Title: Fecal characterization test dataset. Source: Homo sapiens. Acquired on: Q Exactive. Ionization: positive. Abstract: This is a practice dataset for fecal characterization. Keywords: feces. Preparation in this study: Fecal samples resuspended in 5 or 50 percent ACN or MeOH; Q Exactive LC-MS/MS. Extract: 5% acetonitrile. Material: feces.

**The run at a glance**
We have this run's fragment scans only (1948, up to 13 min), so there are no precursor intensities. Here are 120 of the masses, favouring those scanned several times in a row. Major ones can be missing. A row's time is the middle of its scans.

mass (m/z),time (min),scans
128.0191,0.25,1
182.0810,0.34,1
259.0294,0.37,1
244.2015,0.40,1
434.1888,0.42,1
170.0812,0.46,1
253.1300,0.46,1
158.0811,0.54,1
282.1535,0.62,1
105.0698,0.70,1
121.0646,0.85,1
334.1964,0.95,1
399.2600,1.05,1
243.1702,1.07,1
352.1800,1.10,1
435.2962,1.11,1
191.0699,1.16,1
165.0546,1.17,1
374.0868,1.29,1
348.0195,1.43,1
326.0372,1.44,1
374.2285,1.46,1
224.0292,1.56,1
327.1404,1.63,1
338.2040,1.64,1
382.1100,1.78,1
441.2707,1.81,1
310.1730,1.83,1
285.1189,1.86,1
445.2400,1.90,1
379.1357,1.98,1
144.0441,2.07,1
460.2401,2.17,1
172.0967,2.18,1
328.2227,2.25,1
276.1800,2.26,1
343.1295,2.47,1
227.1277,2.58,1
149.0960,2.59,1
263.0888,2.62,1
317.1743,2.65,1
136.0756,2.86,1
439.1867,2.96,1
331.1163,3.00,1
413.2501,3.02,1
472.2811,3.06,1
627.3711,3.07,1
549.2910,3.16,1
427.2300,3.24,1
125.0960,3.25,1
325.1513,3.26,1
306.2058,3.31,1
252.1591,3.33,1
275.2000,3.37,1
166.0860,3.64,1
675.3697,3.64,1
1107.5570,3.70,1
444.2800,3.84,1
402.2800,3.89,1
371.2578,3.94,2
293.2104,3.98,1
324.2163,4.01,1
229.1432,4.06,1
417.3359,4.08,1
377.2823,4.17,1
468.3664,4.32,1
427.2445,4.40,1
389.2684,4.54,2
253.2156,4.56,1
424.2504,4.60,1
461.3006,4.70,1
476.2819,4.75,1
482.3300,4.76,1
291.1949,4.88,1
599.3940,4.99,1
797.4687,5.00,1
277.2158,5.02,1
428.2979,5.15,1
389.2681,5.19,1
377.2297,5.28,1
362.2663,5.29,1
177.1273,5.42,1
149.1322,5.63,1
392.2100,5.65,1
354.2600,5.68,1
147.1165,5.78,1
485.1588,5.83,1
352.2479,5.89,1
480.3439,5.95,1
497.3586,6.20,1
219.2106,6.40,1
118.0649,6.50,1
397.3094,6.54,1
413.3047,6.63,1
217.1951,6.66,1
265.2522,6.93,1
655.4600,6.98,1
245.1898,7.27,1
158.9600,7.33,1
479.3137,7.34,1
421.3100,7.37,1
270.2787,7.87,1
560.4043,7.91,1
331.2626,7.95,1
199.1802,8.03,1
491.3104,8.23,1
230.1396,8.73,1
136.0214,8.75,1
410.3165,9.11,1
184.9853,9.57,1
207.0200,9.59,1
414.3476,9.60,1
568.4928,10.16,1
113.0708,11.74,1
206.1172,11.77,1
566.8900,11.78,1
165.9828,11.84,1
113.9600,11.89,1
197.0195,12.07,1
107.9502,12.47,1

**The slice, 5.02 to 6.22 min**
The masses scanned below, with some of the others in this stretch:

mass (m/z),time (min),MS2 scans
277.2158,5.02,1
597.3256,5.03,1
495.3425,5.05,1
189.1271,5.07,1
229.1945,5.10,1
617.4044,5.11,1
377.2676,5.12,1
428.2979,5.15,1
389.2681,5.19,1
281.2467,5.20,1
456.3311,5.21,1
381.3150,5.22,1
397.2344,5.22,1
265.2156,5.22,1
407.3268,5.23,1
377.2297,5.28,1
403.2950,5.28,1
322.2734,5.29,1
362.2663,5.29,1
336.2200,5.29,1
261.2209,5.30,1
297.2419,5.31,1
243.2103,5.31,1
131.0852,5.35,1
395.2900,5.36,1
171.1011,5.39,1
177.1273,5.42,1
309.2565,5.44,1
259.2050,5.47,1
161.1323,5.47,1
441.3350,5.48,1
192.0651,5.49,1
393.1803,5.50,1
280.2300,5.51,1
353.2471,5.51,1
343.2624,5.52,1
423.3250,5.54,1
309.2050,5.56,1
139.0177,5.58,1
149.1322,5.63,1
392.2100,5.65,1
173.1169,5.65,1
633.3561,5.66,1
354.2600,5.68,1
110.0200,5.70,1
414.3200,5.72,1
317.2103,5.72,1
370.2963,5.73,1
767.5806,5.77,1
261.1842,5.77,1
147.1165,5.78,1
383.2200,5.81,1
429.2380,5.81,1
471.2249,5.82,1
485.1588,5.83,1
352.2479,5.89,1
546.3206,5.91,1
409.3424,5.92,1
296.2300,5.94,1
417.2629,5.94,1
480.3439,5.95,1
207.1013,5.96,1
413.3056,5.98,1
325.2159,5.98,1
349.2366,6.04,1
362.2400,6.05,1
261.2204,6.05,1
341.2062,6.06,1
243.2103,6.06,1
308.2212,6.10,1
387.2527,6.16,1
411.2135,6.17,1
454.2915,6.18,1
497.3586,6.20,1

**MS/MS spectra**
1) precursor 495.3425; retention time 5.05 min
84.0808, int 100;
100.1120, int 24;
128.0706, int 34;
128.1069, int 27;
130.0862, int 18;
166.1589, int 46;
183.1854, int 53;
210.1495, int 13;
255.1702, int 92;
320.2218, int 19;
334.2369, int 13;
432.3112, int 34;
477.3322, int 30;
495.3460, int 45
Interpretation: Ion formula C27H47N2O6+; adduct and structure open. Likely class: Carboxylic acids and derivatives.
Fragment ions: 84.0808 C5H10N+; 100.1120 C6H14N+; 128.0706 C6H10NO2+; 128.1069 C7H14NO+; 130.0862 C6H12NO2+; 166.1589 C11H20N+; 183.1854 C11H23N2+; 210.1495 C12H20NO2+; 255.1702 C13H23N2O3+; 320.2218 C19H30NO3+; 334.2369 C20H32NO3+; 432.3112 C26H42NO4+; 477.3322 C27H45N2O5+; 495.3460 precursor

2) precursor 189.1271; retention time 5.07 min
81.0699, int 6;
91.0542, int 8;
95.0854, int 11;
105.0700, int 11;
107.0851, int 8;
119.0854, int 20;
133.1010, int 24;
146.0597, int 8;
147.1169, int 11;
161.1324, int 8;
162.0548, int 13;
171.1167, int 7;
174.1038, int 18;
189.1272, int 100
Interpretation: Ion formula C13H17O+; adduct and structure open.
Fragment ions: 81.0699 C6H9+; 91.0542 C7H7+; 95.0854 C7H11+; 105.0700 C8H9+; 107.0851 C8H11+; 119.0854 C9H11+; 133.1010 C10H13+; 147.1169 C11H15+; 161.1324 C12H17+; 171.1167 C13H15+; 174.1038 C12H14O+•; 189.1272 precursor

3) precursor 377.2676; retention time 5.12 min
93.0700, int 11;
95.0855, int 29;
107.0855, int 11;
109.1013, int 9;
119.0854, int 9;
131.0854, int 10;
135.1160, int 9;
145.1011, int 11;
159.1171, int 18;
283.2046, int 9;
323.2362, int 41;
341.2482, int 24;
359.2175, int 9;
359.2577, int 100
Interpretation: Ion formula C23H37O4+; adduct and structure open.
Fragment ions: 93.0700 C7H9+; 95.0855 C7H11+; 107.0855 C8H11+; 109.1013 C8H13+; 119.0854 C9H11+; 131.0854 C10H11+; 135.1160 C10H15+; 145.1011 C11H13+; 159.1171 C12H15+; 283.2046 C20H27O+; 323.2362 C23H31O+; 341.2482 C23H33O2+; 359.2577 C23H35O3+

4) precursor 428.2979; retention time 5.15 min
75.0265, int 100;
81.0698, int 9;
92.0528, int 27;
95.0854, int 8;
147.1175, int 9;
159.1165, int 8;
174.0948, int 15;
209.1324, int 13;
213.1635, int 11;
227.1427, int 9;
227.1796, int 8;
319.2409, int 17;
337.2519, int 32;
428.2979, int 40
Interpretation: Ion formula probably C27H42NOS+.
Fragment ions: 75.0265 C3H7S+; 81.0698 C6H9+; 92.0528 C3H10NS+; 95.0854 C7H11+; 147.1175 C11H15+; 159.1165 C12H15+; 174.0948 C8H16NOS+; 209.1324 C16H17+; 213.1635 C16H21+; 227.1427 C16H19O+; 227.1796 C17H23+; 319.2409 C24H31+; 337.2519 C24H33O+; 428.2979 precursor
Candidates for C27H45NO3S [M+H-2H2O]+, with the chance of each: CSCCNC(=O)CCC(C)C1CCC2C3C=CC4CC(O)CCC4(C)C3CC(O)C12C (in silico) (0.19); not listed (0.81)

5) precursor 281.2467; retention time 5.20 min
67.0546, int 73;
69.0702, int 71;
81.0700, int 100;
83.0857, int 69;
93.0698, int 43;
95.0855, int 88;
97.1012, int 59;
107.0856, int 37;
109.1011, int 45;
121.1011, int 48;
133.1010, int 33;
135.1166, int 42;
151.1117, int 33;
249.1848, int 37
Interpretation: C18H32O2, [M+H]+: FA 18:2 or an isomer (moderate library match).
Fragment ions: 67.0546 C5H7+; 69.0702 C5H9+; 81.0700 C6H9+; 83.0857 C6H11+; 93.0698 C7H9+; 95.0855 C7H11+; 97.1012 C7H13+; 107.0856 C8H11+; 109.1011 C8H13+; 121.1011 C9H13+; 133.1010 C10H13+; 135.1166 C10H15+

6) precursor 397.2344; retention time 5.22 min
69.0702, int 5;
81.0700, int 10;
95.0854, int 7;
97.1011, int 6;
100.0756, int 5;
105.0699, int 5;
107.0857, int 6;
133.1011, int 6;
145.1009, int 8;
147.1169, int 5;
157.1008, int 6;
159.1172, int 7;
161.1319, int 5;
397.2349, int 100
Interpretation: Ion C23H34NaO4+, likely [M+Na]+ of C23H34O4; structure open. Likely class: Steroids and steroid derivatives.
Fragment ions: 69.0702 C5H9+; 81.0700 C6H9+; 95.0854 C7H11+; 97.1011 C7H13+; 105.0699 C8H9+; 107.0857 C8H11+; 133.1011 C10H13+; 145.1009 C11H13+; 147.1169 C11H15+; 157.1008 C12H13+; 159.1172 C12H15+; 161.1319 C12H17+; 397.2349 precursor
Candidates for C23H34O4 [M+Na]+, with the chance of each: Androstenediol diacetate, CC(=O)OC1CCC2(C)C(=CCC3C2CCC2(C)C(OC(C)=O)CCC32)C1 (0.22); CC(=O)OC1CCC2C3CC(OC(C)=O)C45CC4CCC5(C)C3CCC12C (0.04); 21-acetoxypregnenolone, CC(=O)OCC(=O)C1CCC2C3CC=C4CC(O)CCC4(C)C3CCC12C (0.03); not listed (0.71)

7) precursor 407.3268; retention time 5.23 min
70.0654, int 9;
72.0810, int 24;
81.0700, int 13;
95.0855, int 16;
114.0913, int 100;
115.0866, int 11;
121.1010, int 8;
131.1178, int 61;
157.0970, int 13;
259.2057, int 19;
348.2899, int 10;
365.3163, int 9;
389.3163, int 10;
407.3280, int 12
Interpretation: Ion C24H43N2O3+, likely [M+H]+ of C24H42N2O3; structure open.
Fragment ions: 70.0654 C4H8N+; 72.0810 C4H10N+; 81.0700 C6H9+; 95.0855 C7H11+; 114.0913 C6H12NO+; 115.0866 C5H11N2O+; 121.1010 C9H13+; 131.1178 C6H15N2O+; 157.0970 C7H13N2O2+; 259.2057 C18H27O+; 348.2899 C22H38NO2+; 365.3163 C22H41N2O2+; 389.3163 C24H41N2O2+; 407.3280 precursor

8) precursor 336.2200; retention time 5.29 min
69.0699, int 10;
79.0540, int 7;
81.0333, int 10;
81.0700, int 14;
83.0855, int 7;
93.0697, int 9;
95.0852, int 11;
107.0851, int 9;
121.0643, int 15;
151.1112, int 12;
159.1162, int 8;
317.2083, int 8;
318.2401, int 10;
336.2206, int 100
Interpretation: Ion formula probably C16H34NO4S+. The call may need more than this one scan.
Fragment ions: 69.0699 C5H9+; 79.0540 C6H7+; 81.0333 C5H5O+; 81.0700 C6H9+; 83.0855 C6H11+; 93.0697 C7H9+; 95.0852 C7H11+; 107.0851 C8H11+; 121.0643 C8H9O+; 151.1112 C10H15O+; 159.1162 C12H15+; 336.2206 precursor
Candidates for C16H33NO4S [M+H]+, with the chance of each: N-tetradecanoyl-taurine, CCCCCCCCCCCCCC(=O)NCCS(=O)(=O)O (0.22); not listed (0.78)

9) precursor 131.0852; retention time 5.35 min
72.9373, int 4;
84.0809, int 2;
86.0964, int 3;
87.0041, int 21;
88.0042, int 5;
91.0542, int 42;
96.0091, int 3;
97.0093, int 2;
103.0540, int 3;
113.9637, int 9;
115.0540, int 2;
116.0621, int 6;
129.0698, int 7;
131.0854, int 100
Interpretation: Ion formula C10H11+; adduct and structure open.
Fragment ions: 91.0542 C7H7+; 103.0540 C8H7+; 115.0540 C9H7+; 116.0621 C9H8+•; 131.0854 precursor

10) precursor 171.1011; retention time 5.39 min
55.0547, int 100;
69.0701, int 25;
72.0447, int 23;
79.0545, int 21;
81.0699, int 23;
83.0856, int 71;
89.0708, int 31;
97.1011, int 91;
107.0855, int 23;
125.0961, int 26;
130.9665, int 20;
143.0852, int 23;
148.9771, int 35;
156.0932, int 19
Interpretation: Ion formula C9H15O3+; adduct and structure open.
Fragment ions: 55.0547 C4H7+; 69.0701 C5H9+; 79.0545 C6H7+; 81.0699 C6H9+; 83.0856 C6H11+; 97.1011 C7H13+; 107.0855 C8H11+; 125.0961 C8H13O+

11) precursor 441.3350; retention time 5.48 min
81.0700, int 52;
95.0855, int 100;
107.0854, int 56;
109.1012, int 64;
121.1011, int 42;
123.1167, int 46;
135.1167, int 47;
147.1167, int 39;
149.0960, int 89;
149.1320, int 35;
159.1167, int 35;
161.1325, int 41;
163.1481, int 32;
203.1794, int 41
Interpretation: Level 3: related to the [M+H-H2O]+ ion of Trametenolic acid, CC(C)=CCCC(C(=O)O)C1CCC2(C)C3=C(CCC12C)C1(C)CCC(O)C(C)(C)C1CC3, with +O -CH2 (+1.9793 Da). That gives C29H45O3+. The formula is firmer than the structure.
Fragment ions: 81.0700 C6H9+; 95.0855 C7H11+; 107.0854 C8H11+; 109.1012 C8H13+; 121.1011 C9H13+; 123.1167 C9H15+; 135.1167 C10H15+; 147.1167 C11H15+; 149.0960 C10H13O+; 149.1320 C11H17+; 159.1167 C12H15+; 161.1325 C12H17+; 203.1794 C15H23+

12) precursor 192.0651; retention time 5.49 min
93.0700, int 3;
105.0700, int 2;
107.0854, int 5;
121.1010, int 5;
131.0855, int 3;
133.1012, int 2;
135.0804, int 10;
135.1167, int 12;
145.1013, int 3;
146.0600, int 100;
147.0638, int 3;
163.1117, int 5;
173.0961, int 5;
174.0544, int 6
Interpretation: Ion C10H10NO3+, likely [M+H]+ of C10H9NO3; structure open.
Fragment ions: 146.0600 C9H8NO+; 174.0544 C10H8NO2+

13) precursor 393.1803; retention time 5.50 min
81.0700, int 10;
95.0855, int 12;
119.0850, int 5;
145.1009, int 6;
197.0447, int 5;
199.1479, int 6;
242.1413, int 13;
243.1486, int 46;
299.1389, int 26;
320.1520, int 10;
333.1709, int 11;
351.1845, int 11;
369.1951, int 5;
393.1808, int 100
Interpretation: Ion formula probably C23H25N2O4+.
Fragment ions: 81.0700 C6H9+; 95.0855 C7H11+; 119.0850 C9H11+; 145.1009 C11H13+; 199.1479 C15H19+; 242.1413 C15H18N2O+•; 243.1486 C15H19N2O+; 299.1389 C17H19N2O3+; 320.1520 C20H20N2O2+•; 333.1709 C22H23NO2+•; 393.1808 precursor

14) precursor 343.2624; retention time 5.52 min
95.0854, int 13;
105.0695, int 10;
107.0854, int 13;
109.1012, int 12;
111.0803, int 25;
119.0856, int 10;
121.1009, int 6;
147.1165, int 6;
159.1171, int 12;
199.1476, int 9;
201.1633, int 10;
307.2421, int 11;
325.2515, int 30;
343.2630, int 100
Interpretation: Ion formula C23H35O2+; adduct and structure open.
Fragment ions: 95.0854 C7H11+; 105.0695 C8H9+; 107.0854 C8H11+; 109.1012 C8H13+; 111.0803 C7H11O+; 119.0856 C9H11+; 121.1009 C9H13+; 147.1165 C11H15+; 159.1171 C12H15+; 199.1476 C15H19+; 201.1633 C15H21+; 307.2421 C23H31+; 325.2515 C23H33O+; 343.2630 precursor

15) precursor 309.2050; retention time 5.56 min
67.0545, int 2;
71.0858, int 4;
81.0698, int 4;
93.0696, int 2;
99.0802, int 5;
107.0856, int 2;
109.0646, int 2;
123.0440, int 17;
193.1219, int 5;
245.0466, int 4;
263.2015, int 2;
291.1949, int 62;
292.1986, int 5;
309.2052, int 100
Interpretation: Ion formula C18H29O4+; adduct and structure open.
Fragment ions: 71.0858 C5H11+; 81.0698 C6H9+; 99.0802 C6H11O+; 123.0440 C7H7O2+; 193.1219 C12H17O2+; 291.1949 C18H27O3+; 309.2052 precursor

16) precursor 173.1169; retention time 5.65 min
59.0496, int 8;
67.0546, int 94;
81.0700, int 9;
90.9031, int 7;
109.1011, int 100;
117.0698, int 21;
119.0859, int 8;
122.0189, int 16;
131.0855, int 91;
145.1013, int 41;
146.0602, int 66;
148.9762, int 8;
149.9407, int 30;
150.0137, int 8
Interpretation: Ion C9H17O3+, likely [M+H]+ of C9H16O3; structure open.

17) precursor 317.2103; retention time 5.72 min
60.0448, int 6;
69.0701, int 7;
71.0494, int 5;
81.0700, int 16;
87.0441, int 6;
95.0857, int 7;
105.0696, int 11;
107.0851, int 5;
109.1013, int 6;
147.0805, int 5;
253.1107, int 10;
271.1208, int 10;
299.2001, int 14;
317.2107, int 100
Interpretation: Ion formula C20H29O3+; adduct and structure open.
Fragment ions: 69.0701 C5H9+; 71.0494 C4H7O+; 81.0700 C6H9+; 87.0441 C4H7O2+; 95.0857 C7H11+; 105.0696 C8H9+; 107.0851 C8H11+; 109.1013 C8H13+; 147.0805 C10H11O+; 299.2001 C20H27O2+; 317.2107 precursor
Candidates, with the chance of each: Prostaglandin J2, CCCCCC(O)C=CC1C(=O)C=CC1CC=CCCCC(=O)O as [M+H-H2O]+ (0.20); Cafestol, CC12CCc3occc3C1CCC13CC(CCC12)C(O)(CO)C3 as [M+H]+ (0.08); not listed (0.72)

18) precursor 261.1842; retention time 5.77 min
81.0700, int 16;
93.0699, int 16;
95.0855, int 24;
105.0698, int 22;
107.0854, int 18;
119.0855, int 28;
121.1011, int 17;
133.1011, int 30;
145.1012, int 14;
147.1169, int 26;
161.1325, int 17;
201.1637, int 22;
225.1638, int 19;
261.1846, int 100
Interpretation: Ion formula C17H25O2+; adduct and structure open.
Fragment ions: 81.0700 C6H9+; 93.0699 C7H9+; 95.0855 C7H11+; 105.0698 C8H9+; 107.0854 C8H11+; 119.0855 C9H11+; 121.1011 C9H13+; 133.1011 C10H13+; 145.1012 C11H13+; 147.1169 C11H15+; 161.1325 C12H17+; 201.1637 C15H21+; 225.1638 C17H21+; 261.1846 precursor

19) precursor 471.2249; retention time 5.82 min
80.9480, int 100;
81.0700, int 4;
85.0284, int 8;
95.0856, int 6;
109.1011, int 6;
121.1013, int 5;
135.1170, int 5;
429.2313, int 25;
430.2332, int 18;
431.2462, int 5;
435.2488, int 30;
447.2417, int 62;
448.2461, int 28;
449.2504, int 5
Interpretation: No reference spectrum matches. No formula scored well. Mass differences fit HCl to 435.2488. Low-mass fragments fit 135.1170 C10H15+, 109.1011 C8H13+, 95.0856 C7H11+, 85.0284 C4H5O2+.

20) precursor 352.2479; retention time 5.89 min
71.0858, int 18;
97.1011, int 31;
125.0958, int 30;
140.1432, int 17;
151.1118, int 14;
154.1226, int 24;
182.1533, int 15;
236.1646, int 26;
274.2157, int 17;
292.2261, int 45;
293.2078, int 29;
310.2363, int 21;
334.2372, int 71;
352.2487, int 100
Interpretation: Ion formula C20H34NO4+; adduct and structure open.
Fragment ions: 71.0858 C5H11+; 97.1011 C7H13+; 125.0958 C8H13O+; 140.1432 C9H18N+; 151.1118 C10H15O+; 154.1226 C9H16NO+; 182.1533 C11H20NO+; 236.1646 C14H22NO2+; 274.2157 C18H28NO+; 292.2261 C18H30NO2+; 310.2363 C18H32NO3+; 334.2372 C20H32NO3+; 352.2487 precursor

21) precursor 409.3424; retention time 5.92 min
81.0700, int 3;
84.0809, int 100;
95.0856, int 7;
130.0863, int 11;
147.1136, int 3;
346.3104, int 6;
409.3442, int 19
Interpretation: Ion C24H45N2O3+, likely [M+H]+ of C24H44N2O3; structure open. Likely class: Carboxylic acids and derivatives.
Fragment ions: 84.0809 C5H10N+; 95.0856 C7H11+; 130.0863 C6H12NO2+; 346.3104 C23H40NO+; 409.3442 precursor

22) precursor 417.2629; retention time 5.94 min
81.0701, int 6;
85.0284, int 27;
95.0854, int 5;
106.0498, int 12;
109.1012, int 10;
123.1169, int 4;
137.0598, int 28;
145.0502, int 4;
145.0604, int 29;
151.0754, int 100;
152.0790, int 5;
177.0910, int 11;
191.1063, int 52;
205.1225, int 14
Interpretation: Ion formula C25H37O5+; adduct and structure open.
Fragment ions: 81.0701 C6H9+; 85.0284 C4H5O2+; 95.0854 C7H11+; 109.1012 C8H13+; 123.1169 C9H15+; 137.0598 C8H9O2+; 145.0502 C6H9O4+; 151.0754 C9H11O2+; 177.0910 C11H13O2+; 191.1063 C12H15O2+; 205.1225 C13H17O2+

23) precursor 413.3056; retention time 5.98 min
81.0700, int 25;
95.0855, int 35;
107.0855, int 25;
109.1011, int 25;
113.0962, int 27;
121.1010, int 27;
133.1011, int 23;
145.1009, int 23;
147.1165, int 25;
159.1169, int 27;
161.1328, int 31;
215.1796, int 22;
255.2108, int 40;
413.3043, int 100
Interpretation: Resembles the [M+H-2H2O]+ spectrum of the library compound (CC(CCC(O)C(C)C(=O)O)C1CCC2C3C(O)CC4CC(O)CCC4(C)C3CCC12C, m/z 415.3207); the precursor differs by -H2. That gives C27H41O3+. The scaffold is a hypothesis.
Fragment ions: 95.0855 C7H11+; 107.0855 C8H11+; 109.1011 C8H13+; 121.1010 C9H13+; 133.1011 C10H13+; 145.1009 C11H13+; 147.1165 C11H15+; 159.1169 C12H15+; 161.1328 C12H17+; 215.1796 C16H23+; 255.2108 C19H27+; 413.3043 precursor

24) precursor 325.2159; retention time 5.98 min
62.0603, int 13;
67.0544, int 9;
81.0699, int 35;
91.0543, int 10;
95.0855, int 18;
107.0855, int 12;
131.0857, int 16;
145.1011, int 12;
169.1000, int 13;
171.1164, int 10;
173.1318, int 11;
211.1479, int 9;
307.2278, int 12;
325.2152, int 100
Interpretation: Ion formula C22H29O2+; adduct and structure open.
Fragment ions: 67.0544 C5H7+; 81.0699 C6H9+; 91.0543 C7H7+; 95.0855 C7H11+; 107.0855 C8H11+; 131.0857 C10H11+; 145.1011 C11H13+; 171.1164 C13H15+; 173.1318 C13H17+; 211.1479 C16H19+; 325.2152 precursor

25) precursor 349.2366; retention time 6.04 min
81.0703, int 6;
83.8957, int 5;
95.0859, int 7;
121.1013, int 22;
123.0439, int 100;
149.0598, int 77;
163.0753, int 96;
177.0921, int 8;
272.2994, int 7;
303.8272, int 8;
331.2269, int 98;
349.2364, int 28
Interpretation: Ion formula C21H33O4+; adduct and structure open.
Fragment ions: 81.0703 C6H9+; 95.0859 C7H11+; 121.1013 C9H13+; 123.0439 C7H7O2+; 149.0598 C9H9O2+; 163.0753 C10H11O2+; 331.2269 C21H31O3+; 349.2364 precursor

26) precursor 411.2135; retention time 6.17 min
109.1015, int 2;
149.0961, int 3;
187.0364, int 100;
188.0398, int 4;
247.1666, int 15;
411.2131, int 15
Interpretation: Ion C23H32NaO5+, likely [M+Na]+ of C23H32O5; structure open.
Fragment ions: 187.0364 C9H8NaO3+; 247.1666 C14H24NaO2+; 411.2131 precursor

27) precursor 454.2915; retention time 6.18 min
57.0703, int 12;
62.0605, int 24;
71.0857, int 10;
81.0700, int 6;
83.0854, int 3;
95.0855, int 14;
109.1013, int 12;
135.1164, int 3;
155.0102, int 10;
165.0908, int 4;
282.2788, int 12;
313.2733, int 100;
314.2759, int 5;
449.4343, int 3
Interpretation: lysophosphatidylethanolamine; LPE 16:0; C21H44NO7P; [M+H]+.
Fragment ions: 57.0703 C4H9+; 62.0605 C2H8NO+; 71.0857 C5H11+; 81.0700 C6H9+; 95.0855 C7H11+; 109.1013 C8H13+; 155.0102 C3H8O5P+; 165.0908 C10H13O2+; 282.2788 C18H36NO+; 313.2733 C19H37O3+

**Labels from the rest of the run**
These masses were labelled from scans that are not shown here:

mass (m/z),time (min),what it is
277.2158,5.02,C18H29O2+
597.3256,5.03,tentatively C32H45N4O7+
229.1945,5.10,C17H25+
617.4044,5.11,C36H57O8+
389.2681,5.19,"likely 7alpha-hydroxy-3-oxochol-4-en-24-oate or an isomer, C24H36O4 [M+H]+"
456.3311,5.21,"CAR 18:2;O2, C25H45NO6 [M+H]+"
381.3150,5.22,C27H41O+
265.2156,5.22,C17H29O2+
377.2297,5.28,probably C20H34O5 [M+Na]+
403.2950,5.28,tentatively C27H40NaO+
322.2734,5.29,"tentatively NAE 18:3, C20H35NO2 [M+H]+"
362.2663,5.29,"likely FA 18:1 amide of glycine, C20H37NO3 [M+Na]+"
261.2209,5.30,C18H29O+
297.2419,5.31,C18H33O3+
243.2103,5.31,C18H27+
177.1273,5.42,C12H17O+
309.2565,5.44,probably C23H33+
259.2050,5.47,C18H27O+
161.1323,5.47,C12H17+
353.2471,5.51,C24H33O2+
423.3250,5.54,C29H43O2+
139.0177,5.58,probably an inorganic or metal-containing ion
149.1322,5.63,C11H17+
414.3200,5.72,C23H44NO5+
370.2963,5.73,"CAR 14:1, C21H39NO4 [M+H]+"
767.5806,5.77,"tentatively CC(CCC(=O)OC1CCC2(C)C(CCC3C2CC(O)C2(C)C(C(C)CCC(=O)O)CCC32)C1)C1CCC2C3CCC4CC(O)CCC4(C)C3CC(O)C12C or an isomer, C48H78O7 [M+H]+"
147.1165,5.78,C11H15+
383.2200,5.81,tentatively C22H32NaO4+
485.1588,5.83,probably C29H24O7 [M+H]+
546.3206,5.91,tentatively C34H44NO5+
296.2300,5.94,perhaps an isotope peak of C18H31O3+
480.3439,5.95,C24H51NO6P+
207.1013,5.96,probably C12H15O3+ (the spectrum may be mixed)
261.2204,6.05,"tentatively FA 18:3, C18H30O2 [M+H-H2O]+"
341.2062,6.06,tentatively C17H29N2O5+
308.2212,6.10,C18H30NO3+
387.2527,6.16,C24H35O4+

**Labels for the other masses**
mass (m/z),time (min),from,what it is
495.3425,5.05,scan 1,C27H47N2O6+
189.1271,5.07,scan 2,C13H17O+
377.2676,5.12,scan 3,C23H37O4+
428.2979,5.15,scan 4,tentatively C27H42NOS+
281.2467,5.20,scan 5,"tentatively FA 18:2 or an isomer, C18H32O2 [M+H]+"
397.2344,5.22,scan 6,probably C23H34O4 [M+Na]+
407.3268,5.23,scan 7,probably C24H42N2O3 [M+H]+
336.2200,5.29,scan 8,tentatively C16H34NO4S+
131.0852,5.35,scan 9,C10H11+
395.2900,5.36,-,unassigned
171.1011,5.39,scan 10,C9H15O3+
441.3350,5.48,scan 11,C29H45O3+
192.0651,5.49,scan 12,probably C10H9NO3 [M+H]+
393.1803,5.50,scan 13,tentatively C23H25N2O4+
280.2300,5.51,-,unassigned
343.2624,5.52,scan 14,C23H35O2+
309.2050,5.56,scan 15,C18H29O4+
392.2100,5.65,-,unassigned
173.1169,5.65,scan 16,probably C9H16O3 [M+H]+
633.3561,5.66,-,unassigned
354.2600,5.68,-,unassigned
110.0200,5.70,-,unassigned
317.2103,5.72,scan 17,C20H29O3+
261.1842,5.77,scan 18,C17H25O2+
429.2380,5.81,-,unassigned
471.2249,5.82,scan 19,unassigned
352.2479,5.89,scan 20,C20H34NO4+
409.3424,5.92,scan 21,probably C24H44N2O3 [M+H]+
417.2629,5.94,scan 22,C25H37O5+
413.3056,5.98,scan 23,C27H41O3+
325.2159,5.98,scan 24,C22H29O2+
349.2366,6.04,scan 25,C21H33O4+
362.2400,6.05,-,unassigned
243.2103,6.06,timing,probably [M+H-2H2O]+ of the molecule that gives 261.2204 (tentatively FA 18:3)
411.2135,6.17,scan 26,probably C23H32O5 [M+Na]+
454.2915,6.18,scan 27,"LPE 16:0, C21H44NO7P [M+H]+"
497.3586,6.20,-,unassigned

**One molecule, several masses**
- At 6.05 min, 2 masses probably come from one molecule, tentatively FA 18:3 (C18H30O2): 261.2204 [M+H-H2O]+ and 243.2103 [M+H-2H2O]+.